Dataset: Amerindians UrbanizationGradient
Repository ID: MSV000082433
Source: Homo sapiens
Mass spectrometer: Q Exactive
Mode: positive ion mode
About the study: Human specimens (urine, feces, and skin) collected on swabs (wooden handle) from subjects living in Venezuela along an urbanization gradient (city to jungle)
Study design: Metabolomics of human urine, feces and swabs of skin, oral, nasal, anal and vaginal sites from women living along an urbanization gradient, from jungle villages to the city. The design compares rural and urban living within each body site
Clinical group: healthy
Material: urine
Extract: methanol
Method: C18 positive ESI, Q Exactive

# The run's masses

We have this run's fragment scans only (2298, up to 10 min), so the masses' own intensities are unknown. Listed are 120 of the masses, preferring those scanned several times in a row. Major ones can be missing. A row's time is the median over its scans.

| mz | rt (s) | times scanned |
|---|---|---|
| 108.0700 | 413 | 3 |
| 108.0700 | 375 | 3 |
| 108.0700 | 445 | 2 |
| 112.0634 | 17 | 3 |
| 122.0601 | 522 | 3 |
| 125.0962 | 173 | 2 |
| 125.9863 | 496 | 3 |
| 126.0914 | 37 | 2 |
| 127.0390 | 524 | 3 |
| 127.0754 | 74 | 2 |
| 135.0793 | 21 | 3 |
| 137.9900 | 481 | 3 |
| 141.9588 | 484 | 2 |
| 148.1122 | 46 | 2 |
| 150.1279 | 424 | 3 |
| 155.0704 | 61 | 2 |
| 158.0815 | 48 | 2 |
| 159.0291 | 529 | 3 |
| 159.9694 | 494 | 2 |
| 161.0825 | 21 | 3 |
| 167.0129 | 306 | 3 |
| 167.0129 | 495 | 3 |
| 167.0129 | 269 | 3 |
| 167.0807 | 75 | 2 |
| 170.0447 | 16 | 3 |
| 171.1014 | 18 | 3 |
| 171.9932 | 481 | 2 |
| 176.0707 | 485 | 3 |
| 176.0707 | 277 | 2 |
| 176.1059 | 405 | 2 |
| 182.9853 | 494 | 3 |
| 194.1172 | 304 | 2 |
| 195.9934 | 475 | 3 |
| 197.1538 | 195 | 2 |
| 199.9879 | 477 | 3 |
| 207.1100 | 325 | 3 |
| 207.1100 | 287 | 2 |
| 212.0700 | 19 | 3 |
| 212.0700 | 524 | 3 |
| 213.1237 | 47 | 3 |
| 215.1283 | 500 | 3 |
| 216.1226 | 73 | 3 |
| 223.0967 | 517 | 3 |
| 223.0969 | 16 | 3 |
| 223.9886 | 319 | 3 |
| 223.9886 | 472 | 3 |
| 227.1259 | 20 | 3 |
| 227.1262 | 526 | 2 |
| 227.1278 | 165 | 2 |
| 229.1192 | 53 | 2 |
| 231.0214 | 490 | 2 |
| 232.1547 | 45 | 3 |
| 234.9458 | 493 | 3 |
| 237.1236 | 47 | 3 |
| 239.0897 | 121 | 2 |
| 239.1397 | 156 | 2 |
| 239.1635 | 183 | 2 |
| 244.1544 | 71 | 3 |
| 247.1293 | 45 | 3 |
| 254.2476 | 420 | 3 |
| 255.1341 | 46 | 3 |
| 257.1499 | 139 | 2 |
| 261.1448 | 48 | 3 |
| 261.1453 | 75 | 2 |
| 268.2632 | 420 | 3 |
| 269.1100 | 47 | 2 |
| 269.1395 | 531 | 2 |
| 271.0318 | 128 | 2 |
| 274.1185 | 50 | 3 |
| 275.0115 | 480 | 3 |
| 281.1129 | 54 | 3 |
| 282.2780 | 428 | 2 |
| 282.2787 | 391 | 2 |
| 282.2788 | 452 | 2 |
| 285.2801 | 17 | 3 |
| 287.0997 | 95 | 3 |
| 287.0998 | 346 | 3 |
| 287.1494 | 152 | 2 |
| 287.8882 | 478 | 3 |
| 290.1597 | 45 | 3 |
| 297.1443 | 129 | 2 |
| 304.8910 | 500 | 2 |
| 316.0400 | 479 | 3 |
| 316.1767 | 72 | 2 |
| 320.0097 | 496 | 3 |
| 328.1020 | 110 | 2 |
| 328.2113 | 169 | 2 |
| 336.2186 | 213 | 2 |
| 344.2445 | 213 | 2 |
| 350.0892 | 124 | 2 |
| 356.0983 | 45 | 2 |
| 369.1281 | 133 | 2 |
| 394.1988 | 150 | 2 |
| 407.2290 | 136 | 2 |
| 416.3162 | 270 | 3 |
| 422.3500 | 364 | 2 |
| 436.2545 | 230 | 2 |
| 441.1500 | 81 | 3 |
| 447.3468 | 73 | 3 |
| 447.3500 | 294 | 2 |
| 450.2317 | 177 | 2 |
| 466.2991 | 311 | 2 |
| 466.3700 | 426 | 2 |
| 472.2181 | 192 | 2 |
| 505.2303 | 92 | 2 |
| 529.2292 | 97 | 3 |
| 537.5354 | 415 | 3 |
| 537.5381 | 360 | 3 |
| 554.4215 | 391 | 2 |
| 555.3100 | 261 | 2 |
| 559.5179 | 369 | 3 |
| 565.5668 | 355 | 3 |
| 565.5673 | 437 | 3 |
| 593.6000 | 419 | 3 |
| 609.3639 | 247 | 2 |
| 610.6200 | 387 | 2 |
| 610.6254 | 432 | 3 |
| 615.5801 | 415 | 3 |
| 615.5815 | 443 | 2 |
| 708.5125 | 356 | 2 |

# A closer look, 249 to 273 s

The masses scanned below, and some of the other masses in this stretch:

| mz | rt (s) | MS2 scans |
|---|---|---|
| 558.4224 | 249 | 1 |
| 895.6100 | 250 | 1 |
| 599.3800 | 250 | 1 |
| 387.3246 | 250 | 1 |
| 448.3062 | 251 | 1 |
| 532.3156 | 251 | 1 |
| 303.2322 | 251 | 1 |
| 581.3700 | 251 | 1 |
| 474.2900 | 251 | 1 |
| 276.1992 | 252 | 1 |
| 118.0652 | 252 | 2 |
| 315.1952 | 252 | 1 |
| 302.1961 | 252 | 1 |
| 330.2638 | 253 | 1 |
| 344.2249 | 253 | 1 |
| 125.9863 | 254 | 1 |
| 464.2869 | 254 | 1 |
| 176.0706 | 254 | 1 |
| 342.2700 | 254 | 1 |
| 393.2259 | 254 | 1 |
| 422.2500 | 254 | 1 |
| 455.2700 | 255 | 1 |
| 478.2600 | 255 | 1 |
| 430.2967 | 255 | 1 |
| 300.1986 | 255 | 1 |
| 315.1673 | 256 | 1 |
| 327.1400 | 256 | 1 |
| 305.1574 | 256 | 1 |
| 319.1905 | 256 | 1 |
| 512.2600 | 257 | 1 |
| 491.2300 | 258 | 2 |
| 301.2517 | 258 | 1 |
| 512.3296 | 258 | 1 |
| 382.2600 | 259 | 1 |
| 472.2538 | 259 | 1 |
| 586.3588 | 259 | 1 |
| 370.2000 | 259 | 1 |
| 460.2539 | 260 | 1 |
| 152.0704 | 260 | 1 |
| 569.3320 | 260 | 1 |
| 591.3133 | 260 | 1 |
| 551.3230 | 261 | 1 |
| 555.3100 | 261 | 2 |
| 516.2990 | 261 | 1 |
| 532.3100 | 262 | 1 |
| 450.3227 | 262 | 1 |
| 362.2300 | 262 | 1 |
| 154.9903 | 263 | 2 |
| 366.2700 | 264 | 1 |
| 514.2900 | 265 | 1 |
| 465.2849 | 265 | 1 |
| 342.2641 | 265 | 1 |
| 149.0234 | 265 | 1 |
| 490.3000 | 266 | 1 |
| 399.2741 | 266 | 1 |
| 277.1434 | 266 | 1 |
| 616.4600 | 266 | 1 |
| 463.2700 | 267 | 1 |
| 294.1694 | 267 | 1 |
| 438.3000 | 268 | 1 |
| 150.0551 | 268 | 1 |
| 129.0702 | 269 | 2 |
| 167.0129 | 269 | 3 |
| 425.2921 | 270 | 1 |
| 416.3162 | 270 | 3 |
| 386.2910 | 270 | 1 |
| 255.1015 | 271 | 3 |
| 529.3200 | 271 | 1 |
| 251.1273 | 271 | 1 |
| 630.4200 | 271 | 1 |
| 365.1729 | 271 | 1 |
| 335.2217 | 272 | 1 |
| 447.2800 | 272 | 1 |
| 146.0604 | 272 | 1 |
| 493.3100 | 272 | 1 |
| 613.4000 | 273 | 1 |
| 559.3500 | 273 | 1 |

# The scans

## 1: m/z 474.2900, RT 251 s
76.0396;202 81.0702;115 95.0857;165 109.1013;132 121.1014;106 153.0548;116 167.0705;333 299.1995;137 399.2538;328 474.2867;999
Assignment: Low-mass fragments fit 153.0548 C8H9O3+, 121.1014 C9H13+, 109.1013 C8H13+, 95.0857 C7H11+, 81.0702 C6H9+, 76.0396 C2H6NO2+.

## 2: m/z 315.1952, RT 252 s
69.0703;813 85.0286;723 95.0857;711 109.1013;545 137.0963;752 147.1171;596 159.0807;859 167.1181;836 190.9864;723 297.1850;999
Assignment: Ion formula C20H27O3+; adduct and structure open. (p = 1.00).
Annotated peaks:
  69.0703 C5H9+
  85.0286 C4H5O2+
  95.0857 C7H11+
  109.1013 C8H13+
  137.0963 C9H13O+
  147.1171 C11H15+
  159.0807 C11H11O+
  297.1850 C20H25O2+ (H2O lost)

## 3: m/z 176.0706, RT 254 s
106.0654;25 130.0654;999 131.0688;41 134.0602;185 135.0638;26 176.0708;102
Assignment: [M+H]+ of C10H9NO2; a weak lead is Indole-3-acetic acid, O=C(O)Cc1c[nH]c2ccccc12 or something close to it. (p = 0.54). Class: Indoles and derivatives.
Annotated peaks:
  130.0654 C9H8N+ (CH2O2 lost)
  134.0602 C8H8NO+ (C2H2O lost)
  176.0708 precursor
Structure candidates for C10H9NO2 [M+H]+, most likely first:
  Indole-3-acetic acid, O=C(O)Cc1c[nH]c2ccccc12: 0.31
  1H-indol-3-ylmethyl formate, O=COCc1c[nH]c2ccccc12: 0.04
  not listed: 0.65

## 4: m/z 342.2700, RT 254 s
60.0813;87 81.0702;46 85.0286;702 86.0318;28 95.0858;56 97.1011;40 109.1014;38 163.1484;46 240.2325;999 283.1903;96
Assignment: Low-mass fragments fit 95.0858 C7H11+, 85.0286 C4H5O2+, 60.0813 C3H10N+. Commonly read as 85.0286 (the acylcarnitine marker), though other structures fit.

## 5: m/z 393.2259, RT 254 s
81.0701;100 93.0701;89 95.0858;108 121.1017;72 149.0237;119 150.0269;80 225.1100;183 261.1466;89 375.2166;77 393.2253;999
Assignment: Ion formula C20H34NaO6+; adduct and structure open. (p = 0.95).
Annotated peaks:
  81.0701 C6H9+
  93.0701 C7H9+
  95.0858 C7H11+
  121.1017 C9H13+
  149.0237 C8H5O3+
  225.1100 C10H18NaO4+
  261.1466 C14H22NaO3+
  375.2166 C20H32NaO5+ (H2O lost)
  393.2253 precursor

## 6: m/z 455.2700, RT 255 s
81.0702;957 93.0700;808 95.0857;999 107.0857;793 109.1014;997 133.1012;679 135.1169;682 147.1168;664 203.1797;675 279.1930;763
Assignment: Tentative formulas, best first: C30H35N2O2+ 0.31. Low-mass fragments fit 147.1168 C11H15+, 135.1169 C10H15+, 133.1012 C10H13+, 109.1014 C8H13+, 107.0857 C8H11+, 95.0857 C7H11+, 93.0700 C7H9+, 81.0702 C6H9+.

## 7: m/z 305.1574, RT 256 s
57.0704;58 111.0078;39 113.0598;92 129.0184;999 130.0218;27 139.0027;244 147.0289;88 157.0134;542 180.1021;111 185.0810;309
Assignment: [M+H]+ of C14H24O7; a weak lead is 5-butoxy-3-butoxycarbonyl-3-hydroxy-5-oxopentanoic acid, CCCCOC(=O)CC(O)(CC(=O)O)C(=O)OCCCC or something close to it. (p = 0.52). Class: Carboxylic acids and derivatives.
Annotated peaks:
  57.0704 C4H9+
  113.0598 C6H9O2+
  129.0184 C5H5O4+
  147.0289 C5H7O5+
  157.0134 C6H5O5+
  185.0810 C9H13O4+
Structure candidates for C14H24O7 [M+H]+, most likely first:
  5-butoxy-3-butoxycarbonyl-3-hydroxy-5-oxopentanoic acid, CCCCOC(=O)CC(O)(CC(=O)O)C(=O)OCCCC: 0.36
  1,3-Dibutyl citrate, CCCCOC(=O)CC(O)(CC(=O)OCCCC)C(=O)O: 0.22
  CCCCOC(=O)CC(O)(CC(=O)OCC)C(=O)OCC: 0.03
  not listed: 0.39

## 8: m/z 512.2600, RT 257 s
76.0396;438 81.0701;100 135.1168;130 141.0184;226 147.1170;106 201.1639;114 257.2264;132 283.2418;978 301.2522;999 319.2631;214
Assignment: Tentative formulas, best first: C24H38N3O9+ 0.23. Low-mass fragments fit 147.1170 C11H15+, 135.1168 C10H15+, 81.0701 C6H9+, 76.0396 C2H6NO2+.

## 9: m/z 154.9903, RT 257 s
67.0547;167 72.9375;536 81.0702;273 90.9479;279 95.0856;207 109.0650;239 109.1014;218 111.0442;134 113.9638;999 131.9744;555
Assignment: Likely inorganic or metal-containing ion. (p = 0.80)

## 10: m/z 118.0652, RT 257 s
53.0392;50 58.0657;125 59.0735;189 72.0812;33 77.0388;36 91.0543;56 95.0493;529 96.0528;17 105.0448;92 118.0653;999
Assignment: Ion formula C8H8N+; adduct and structure open.

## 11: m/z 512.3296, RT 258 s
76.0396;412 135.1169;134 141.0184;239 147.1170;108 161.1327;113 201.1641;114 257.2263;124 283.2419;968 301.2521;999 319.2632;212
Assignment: Low-mass fragments fit 161.1327 C12H17+, 147.1170 C11H15+, 135.1169 C10H15+, 76.0396 C2H6NO2+.

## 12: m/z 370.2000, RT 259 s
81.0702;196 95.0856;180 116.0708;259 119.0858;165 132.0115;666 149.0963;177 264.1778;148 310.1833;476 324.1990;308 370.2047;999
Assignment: Low-mass fragments fit 149.0963 C10H13O+, 119.0858 C9H11+, 116.0708 C5H10NO2+, 95.0856 C7H11+, 81.0702 C6H9+.

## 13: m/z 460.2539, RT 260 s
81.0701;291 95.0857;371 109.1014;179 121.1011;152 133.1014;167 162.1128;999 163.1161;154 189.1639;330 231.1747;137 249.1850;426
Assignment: Ion formula C22H38NO9+; adduct and structure open. A better scan would help confirm this. (p = 0.94).
Annotated peaks:
  81.0701 C6H9+
  95.0857 C7H11+
  109.1014 C8H13+
  121.1011 C9H13+
  133.1014 C10H13+
  162.1128 C7H16NO3+
  189.1639 C14H21+
  231.1747 C16H23O+
  249.1850 C16H25O2+

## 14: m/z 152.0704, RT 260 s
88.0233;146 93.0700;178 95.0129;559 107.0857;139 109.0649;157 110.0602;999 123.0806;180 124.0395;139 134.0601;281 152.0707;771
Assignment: Likely formula C8H9NO2 ([M+H]+, ion C8H10NO2+). (p = 0.74).
Annotated peaks:
  93.0700 C7H9+ (CHNO2 lost)
  95.0129 C5H3O2+ (C3H7N lost)
  109.0649 C7H9O+ (HNCO lost)
  110.0602 C6H8NO+ (C2H2O lost)
  124.0395 C6H6NO2+ (C2H4 lost)
  134.0601 C8H8NO+ (H2O lost)
  152.0707 precursor
Structure candidates for C8H9NO2 [M+H]+, most likely first:
  Acetaminophen, CC(=O)Nc1ccc(O)cc1: 0.19
  1,2,3,6-Tetrahydrophthalimide, O=C1NC(=O)C2CC=CCC12: 0.11
  2-Acetamidophenol, CC(=O)Nc1ccccc1O: 0.05
  not listed: 0.65

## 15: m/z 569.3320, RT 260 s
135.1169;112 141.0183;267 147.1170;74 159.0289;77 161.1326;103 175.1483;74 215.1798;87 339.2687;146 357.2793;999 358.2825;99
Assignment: Likely CC(CCC(=O)O)C1CCC2C3C(O)CC4CC(OC5OC(C(=O)O)C(O)C(O)C5O)CCC4(C)C3CCC12C or a close isomer (C30H48O10, [M+H]+). (p = 0.86). Class: Steroids and steroid derivatives.
Annotated peaks:
  135.1169 C10H15+
  141.0183 C6H5O4+
  147.1170 C11H15+
  159.0289 C6H7O5+
  161.1326 C12H17+
  175.1483 C13H19+
  215.1798 C16H23+
  339.2687 C24H35O+
  357.2793 C24H37O2+

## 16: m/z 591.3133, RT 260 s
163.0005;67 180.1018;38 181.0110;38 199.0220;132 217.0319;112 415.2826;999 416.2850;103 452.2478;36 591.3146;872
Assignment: Comes out with scan 15, and the two masses fit one molecule, C30H48O10, as [M+H]+ there and [M+Na]+ here. That would make the ion C30H48NaO10+.
Annotated peaks:
  163.0005 C6H4NaO4+
  199.0220 C6H8NaO6+
  217.0319 C6H10NaO7+
  415.2826 C24H40NaO4+
  591.3146 precursor
Structure candidates for C30H48O10 [M+Na]+, most likely first:
  chenodeoxycholoyl-24-O-(beta-glucuronate), CC(CCC(=O)OC1OC(C(=O)O)C(O)C(O)C1O)C1CCC2C3C(O)CC4CC(O)CCC4(C)C3CCC12C: 0.18
  hyodeoxycholate 6-O-(beta-glucuronate), CC(CCC(=O)O)C1CCC2C3CC(OC4OC(C(=O)O)C(O)C(O)C4O)C4CC(O)CCC4(C)C3CCC12C: 0.10
  CC(CCC(=O)O)C1CCC2C3C(O)CC4CC(OC5OC(C(=O)O)C(O)C(O)C5O)CCC4(C)C3CCC12C: 0.07
  deoxycholoyl-24-O-(beta-glucuronate), CC(CCC(=O)OC1OC(C(=O)O)C(O)C(O)C1O)C1CCC2C3CCC4CC(O)CCC4(C)C3CC(O)C12C: 0.07
  not listed: 0.58

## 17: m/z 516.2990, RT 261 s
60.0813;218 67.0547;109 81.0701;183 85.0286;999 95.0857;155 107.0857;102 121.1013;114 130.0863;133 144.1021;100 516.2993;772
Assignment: Tentative formulas, best first: C26H46NO7S+ 0.80. If right, neutral C26H45NO7S, [M+H]+. If C26H46NO7S+: fragment formulas: 144.1021 C7H14NO2+, 130.0863 C6H12NO2+, 121.1013 C9H13+, 107.0857 C8H11+, 95.0857 C7H11+, 85.0286 C4H5O2+, 81.0701 C6H9+, 67.0547 C5H7+, 60.0813 C3H10N+.

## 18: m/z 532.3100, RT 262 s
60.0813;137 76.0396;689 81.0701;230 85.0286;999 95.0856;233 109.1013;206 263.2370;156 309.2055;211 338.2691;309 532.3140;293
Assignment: Tentative formulas, best first: C30H46NO5S+ 0.74; C26H46NO10+ 0.15. If C30H46NO5S+: fragments: 338.2691 C20H36NO3+, 309.2055 C18H29O4+, 263.2370 C18H31O+, 109.1013 C8H13+, 95.0856 C7H11+, 85.0286 C4H5O2+, 81.0701 C6H9+, 76.0396 C2H6NO2+, 60.0813 C3H10N+.

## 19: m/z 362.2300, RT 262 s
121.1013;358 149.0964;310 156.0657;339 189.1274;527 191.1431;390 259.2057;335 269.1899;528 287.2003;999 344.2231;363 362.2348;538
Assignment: Tentative formulas, best first: C19H33NNaO4+ 0.22. Low-mass fragments fit 156.0657 C7H10NO3+, 149.0964 C10H13O+, 121.1013 C9H13+.

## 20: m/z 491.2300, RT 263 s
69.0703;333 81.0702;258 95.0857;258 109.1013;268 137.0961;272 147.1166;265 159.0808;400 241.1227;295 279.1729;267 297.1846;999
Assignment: Likely formula C26H34O9 ([M+H]+, ion C26H35O9+). (p = 0.85).
Annotated peaks:
  69.0703 C5H9+
  81.0702 C6H9+
  95.0857 C7H11+
  109.1013 C8H13+
  137.0961 C9H13O+
  147.1166 C11H15+
  159.0808 C11H11O+
  241.1227 C16H17O2+
  297.1846 C20H25O2+
Structure candidates for C26H34O9 [M+H]+, most likely first:
  4-Ketoretinoic acid glucuronide, CC(C=CC1=C(C)C(=O)CCC1(C)C)=CC=CC(C)=CC(=O)OC1OC(C(=O)O)C(O)C(O)C1O: 0.43
  4-Oxo-9-cis-retinoyl-beta-glucuronide, CC(C=CC1=C(C)CCC(=O)C1(C)C)=CC=CC(C)=CC(=O)OC1OC(C(=O)O)C(O)C(O)C1O: 0.10
  not listed: 0.47

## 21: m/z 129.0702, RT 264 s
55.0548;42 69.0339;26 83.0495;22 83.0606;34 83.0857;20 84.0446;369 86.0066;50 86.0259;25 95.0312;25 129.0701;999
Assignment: Ion formula probably C10H9+.

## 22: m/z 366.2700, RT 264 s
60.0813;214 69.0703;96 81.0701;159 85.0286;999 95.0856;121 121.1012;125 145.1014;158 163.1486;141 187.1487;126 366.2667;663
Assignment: Low-mass fragments fit 163.1486 C12H19+, 145.1014 C11H13+, 121.1012 C9H13+, 95.0856 C7H11+, 85.0286 C4H5O2+, 81.0701 C6H9+, 69.0703 C5H9+, 60.0813 C3H10N+. Commonly read as 85.0286 (the acylcarnitine marker), though other structures fit.

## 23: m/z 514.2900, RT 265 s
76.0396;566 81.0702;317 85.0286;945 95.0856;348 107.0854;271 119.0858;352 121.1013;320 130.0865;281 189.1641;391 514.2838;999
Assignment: Tentative formulas, best first: C24H46NNaO7P+ 0.44. Low-mass fragments fit 130.0865 C6H12NO2+, 121.1013 C9H13+, 119.0858 C9H11+, 107.0854 C8H11+, 95.0856 C7H11+, 85.0286 C4H5O2+, 81.0702 C6H9+, 76.0396 C2H6NO2+.

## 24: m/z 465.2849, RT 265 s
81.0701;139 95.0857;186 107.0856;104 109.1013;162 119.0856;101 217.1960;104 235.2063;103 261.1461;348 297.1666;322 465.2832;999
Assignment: Ion formula probably C26H41O7+. Another ion of the same compound would help confirm this. (p = 0.76).
Annotated peaks:
  81.0701 C6H9+
  95.0857 C7H11+
  107.0856 C8H11+
  109.1013 C8H13+
  119.0856 C9H11+
  217.1960 C16H25+
  235.2063 C16H27O+
  465.2832 precursor

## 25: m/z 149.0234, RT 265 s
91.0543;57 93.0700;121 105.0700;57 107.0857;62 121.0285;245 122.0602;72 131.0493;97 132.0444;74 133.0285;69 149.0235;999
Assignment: Ion formula C8H5O3+; adduct and structure open.

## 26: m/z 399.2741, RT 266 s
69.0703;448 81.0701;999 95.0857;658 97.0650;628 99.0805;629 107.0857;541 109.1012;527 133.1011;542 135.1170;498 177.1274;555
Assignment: Likely formula C22H38O6 ([M+H]+, ion C22H39O6+). (p = 0.84).
Annotated peaks:
  69.0703 C5H9+
  81.0701 C6H9+
  95.0857 C7H11+
  97.0650 C6H9O+
  99.0805 C6H11O+
  107.0857 C8H11+
  109.1012 C8H13+
  133.1011 C10H13+
  135.1170 C10H15+
  177.1274 C12H17O+

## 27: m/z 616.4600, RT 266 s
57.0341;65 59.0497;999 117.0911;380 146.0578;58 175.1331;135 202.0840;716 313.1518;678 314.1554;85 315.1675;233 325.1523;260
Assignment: Ion formula C30H66NO11+; adduct and structure open. (p = 0.98). Class: Organooxygen compounds.
Annotated peaks:
  57.0341 C3H5O+
  59.0497 C3H7O+
  117.0911 C6H13O2+
  175.1331 C9H19O3+
  315.1675 C15H25NO6+•

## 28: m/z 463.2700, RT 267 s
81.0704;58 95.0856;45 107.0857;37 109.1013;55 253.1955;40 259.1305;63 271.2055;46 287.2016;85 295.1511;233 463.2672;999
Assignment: Low-mass fragments fit 109.1013 C8H13+, 107.0857 C8H11+, 95.0856 C7H11+, 81.0704 C6H9+.

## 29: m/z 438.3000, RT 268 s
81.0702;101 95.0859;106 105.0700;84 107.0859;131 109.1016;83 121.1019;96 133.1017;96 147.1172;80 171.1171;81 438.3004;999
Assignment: Ion formula probably C28H40NO3+. (p = 0.89).
Annotated peaks:
  81.0702 C6H9+
  95.0859 C7H11+
  105.0700 C8H9+
  107.0859 C8H11+
  109.1016 C8H13+
  121.1019 C9H13+
  133.1017 C10H13+
  147.1172 C11H15+
  171.1171 C13H15+
  438.3004 precursor

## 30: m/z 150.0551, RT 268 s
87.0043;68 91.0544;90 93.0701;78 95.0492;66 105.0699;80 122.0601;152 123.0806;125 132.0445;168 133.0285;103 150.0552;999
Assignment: Ion formula C8H8NO2+; adduct and structure open.

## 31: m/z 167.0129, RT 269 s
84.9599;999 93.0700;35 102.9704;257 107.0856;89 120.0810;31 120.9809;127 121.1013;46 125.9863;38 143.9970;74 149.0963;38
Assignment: Likely inorganic or metal-containing ion. (p = 0.80)

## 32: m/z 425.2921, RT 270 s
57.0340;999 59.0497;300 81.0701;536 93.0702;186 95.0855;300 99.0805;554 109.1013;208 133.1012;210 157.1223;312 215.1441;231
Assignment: Likely formula C24H40O6 ([M+H]+, ion C24H41O6+). (p = 0.73).
Annotated peaks:
  57.0340 C3H5O+
  59.0497 C3H7O+
  81.0701 C6H9+
  93.0702 C7H9+
  95.0855 C7H11+
  99.0805 C6H11O+
  109.1013 C8H13+
  133.1012 C10H13+
  157.1223 C9H17O2+
  215.1441 C15H19O+
Structure candidates for C24H40O6 [M+H]+, most likely first:
  muqubilone, CC(=O)CCCC(C)(C)C(=O)CCC(C)=CCCC1(C)CCC(C(C)C(=O)O)OO1: 0.23
  CCC1C(CCCCCCC2(C)CC(C)(CC(=O)O)OO2)C2C(O)C(O)C=C(C)C12: 0.04
  not listed: 0.73

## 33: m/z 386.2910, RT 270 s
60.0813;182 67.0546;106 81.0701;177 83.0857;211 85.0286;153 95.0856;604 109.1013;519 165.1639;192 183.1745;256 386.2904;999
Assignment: Likely formula C21H39NO5 ([M+H]+, ion C21H40NO5+). (p = 0.83).
Annotated peaks:
  60.0813 C3H10N+
  67.0546 C5H7+
  81.0701 C6H9+
  83.0857 C6H11+
  85.0286 C4H5O2+
  95.0856 C7H11+
  109.1013 C8H13+
  165.1639 C12H21+
  183.1745 C12H23O+
  386.2904 precursor

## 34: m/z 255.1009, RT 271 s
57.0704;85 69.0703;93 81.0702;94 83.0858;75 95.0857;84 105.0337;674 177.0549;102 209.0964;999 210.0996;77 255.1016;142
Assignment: [M+H]+ of C16H14O3, probably Ketoprofen, CC(C(=O)O)c1cccc(C(=O)c2ccccc2)c1. (p = 0.71).
Annotated peaks:
  57.0704 C4H9+
  69.0703 C5H9+
  81.0702 C6H9+
  105.0337 C7H5O+ benzoyl
  177.0549 C10H9O3+ (C6H6 lost)
  209.0964 C15H13O+ (CH2O2 lost)
  255.1016 precursor
Structure candidates for C16H14O3 [M+H]+, most likely first:
  Ketoprofen, CC(C(=O)O)c1cccc(C(=O)c2ccccc2)c1: 0.71
  not listed: 0.29

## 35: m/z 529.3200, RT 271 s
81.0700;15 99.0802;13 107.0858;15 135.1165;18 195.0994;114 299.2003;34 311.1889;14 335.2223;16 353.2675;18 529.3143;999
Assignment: Low-mass fragments fit 135.1165 C10H15+, 107.0858 C8H11+, 81.0700 C6H9+.

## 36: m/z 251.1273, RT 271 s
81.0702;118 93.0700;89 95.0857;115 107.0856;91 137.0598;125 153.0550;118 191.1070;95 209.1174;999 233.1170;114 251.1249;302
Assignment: Likely magnesium adduct ion: MgC14H17N3+. (p = 0.52)

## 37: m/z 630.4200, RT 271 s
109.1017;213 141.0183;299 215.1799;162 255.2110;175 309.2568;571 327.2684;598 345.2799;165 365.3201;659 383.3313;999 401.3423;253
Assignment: Ion formula probably C33H60NO10+. Another ion of the same compound would help confirm this. (p = 0.86).
Annotated peaks:
  109.1017 C8H13+
  141.0183 C6H5O4+
  215.1799 C16H23+
  255.2110 C19H27+
  309.2568 C23H33+
  327.2684 C23H35O+
  345.2799 C23H37O2+
  401.3423 C27H45O2+

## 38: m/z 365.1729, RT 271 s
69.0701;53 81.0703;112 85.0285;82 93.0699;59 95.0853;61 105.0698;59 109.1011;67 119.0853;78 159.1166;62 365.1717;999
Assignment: Low-mass fragments fit 159.1166 C12H15+, 119.0853 C9H11+, 109.1011 C8H13+, 105.0698 C8H9+, 95.0853 C7H11+, 93.0699 C7H9+, 85.0285 C4H5O2+, 81.0703 C6H9+, 69.0701 C5H9+.

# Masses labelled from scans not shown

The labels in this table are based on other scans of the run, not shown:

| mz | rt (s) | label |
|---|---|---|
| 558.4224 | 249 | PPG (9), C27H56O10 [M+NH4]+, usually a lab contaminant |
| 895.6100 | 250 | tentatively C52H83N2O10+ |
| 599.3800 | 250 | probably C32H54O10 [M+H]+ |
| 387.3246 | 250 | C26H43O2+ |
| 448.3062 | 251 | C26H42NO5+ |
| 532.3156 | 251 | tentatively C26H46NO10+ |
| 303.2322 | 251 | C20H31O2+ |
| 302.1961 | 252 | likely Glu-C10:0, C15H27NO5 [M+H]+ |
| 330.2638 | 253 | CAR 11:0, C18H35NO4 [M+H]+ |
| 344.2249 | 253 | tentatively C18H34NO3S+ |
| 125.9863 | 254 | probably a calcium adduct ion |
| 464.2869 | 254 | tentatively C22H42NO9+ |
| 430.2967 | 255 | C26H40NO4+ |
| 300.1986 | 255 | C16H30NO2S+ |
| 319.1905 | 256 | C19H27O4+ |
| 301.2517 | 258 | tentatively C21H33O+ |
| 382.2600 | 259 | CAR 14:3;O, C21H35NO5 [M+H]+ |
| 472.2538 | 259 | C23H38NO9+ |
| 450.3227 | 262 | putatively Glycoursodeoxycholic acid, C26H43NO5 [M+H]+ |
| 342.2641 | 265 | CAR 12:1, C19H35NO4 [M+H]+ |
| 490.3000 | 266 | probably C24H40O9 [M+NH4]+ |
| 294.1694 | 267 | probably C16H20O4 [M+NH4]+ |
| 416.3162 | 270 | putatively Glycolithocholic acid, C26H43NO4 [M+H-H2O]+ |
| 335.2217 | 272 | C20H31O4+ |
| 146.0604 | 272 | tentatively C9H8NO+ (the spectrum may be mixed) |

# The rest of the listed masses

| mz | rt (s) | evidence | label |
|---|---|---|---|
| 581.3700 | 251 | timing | probably [M+H-H2O]+ of the molecule that gives 599.3800 (C32H54O10) |
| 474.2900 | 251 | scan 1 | unassigned |
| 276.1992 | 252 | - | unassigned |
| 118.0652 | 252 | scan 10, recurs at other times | probably C8H8N+ (perhaps background, or a peak's tail) |
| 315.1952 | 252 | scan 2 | C20H27O3+ |
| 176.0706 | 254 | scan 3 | tentatively Indole-3-acetic acid or an isomer, C10H9NO2 [M+H]+ |
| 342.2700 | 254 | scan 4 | unassigned |
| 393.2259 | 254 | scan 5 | C20H34NaO6+ |
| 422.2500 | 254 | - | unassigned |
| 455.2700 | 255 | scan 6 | unassigned |
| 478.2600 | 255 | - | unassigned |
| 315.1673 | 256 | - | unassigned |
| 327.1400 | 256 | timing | probably [M+Na]+ of the molecule that gives 305.1574 (C14H24O7) |
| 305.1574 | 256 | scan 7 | tentatively 5-butoxy-3-butoxycarbonyl-3-hydroxy-5-oxopentanoic acid or an isomer, C14H24O7 [M+H]+ |
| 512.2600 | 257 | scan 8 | unassigned |
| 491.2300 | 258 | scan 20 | probably C26H34O9 [M+H]+ |
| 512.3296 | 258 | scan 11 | unassigned |
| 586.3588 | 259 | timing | probably [M+NH4]+ of the molecule that gives 569.3320 (C30H48O10) |
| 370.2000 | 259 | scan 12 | unassigned |
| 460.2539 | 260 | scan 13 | probably C22H38NO9+ |
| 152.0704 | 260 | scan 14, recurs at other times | probably C8H9NO2 [M+H]+ (perhaps background, or a peak's tail) |
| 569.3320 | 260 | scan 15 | likely CC(CCC(=O)O)C1CCC2C3C(O)CC4CC(OC5OC(C(=O)O)C(O)C(O)C5O)CCC4(C)C3CCC12C or an isomer, C30H48O10 [M+H]+ |
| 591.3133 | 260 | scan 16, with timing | probably [M+Na]+ of the molecule that gives 569.3320 (C30H48O10) |
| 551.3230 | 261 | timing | probably [M+H-H2O]+ of the molecule that gives 569.3320 (C30H48O10) |
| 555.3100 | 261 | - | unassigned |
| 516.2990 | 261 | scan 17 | unassigned |
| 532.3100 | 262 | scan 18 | unassigned |
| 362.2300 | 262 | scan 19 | unassigned |
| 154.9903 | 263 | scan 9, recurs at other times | probably an inorganic or metal-containing ion (perhaps background, or a peak's tail) |
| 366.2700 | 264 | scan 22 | unassigned |
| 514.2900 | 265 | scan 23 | unassigned |
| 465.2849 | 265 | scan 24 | tentatively C26H41O7+ |
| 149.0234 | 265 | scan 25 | probably C8H5O3+ |
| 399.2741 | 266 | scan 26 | probably C22H38O6 [M+H]+ |
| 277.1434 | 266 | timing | probably [M+H]+ of the molecule that gives 294.1694 (C16H20O4) |
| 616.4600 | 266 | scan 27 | C30H66NO11+ |
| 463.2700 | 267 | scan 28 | unassigned |
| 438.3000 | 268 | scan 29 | tentatively C28H40NO3+ |
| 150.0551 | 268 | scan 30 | probably C8H8NO2+ |
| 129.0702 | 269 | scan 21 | tentatively C10H9+ |
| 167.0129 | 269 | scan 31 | probably an inorganic or metal-containing ion |
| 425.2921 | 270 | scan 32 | probably C24H40O6 [M+H]+ |
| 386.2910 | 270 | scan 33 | probably C21H39NO5 [M+H]+ |
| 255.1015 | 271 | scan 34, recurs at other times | likely Ketoprofen, C16H14O3 [M+H]+ (perhaps background, or a peak's tail) |
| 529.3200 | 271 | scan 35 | unassigned |
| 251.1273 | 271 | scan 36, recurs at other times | probably a magnesium adduct ion (perhaps background, or a peak's tail) |
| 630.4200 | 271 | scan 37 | tentatively C33H60NO10+ |
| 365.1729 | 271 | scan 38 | unassigned |
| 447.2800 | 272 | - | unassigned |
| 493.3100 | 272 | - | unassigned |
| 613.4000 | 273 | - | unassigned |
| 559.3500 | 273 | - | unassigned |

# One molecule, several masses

- At 250 s, 2 masses probably come from one molecule, C32H54O10: 599.3800 [M+H]+ and 581.3700 [M+H-H2O]+.
- At 256 s, 2 masses probably come from one molecule, tentatively 5-butoxy-3-butoxycarbonyl-3-hydroxy-5-oxopentanoic acid or an isomer (C14H24O7): 305.1574 [M+H]+ and 327.1400 [M+Na]+.
- At 260 s, 4 masses probably come from one molecule, likely CC(CCC(=O)O)C1CCC2C3C(O)CC4CC(OC5OC(C(=O)O)C(O)C(O)C5O)CCC4(C)C3CCC12C or an isomer (C30H48O10): 569.3320 [M+H]+, 591.3133 [M+Na]+, 586.3588 [M+NH4]+ and 551.3230 [M+H-H2O]+.
- At 267 s, 2 masses probably come from one molecule, C16H20O4: 294.1694 [M+NH4]+ and 277.1434 [M+H]+.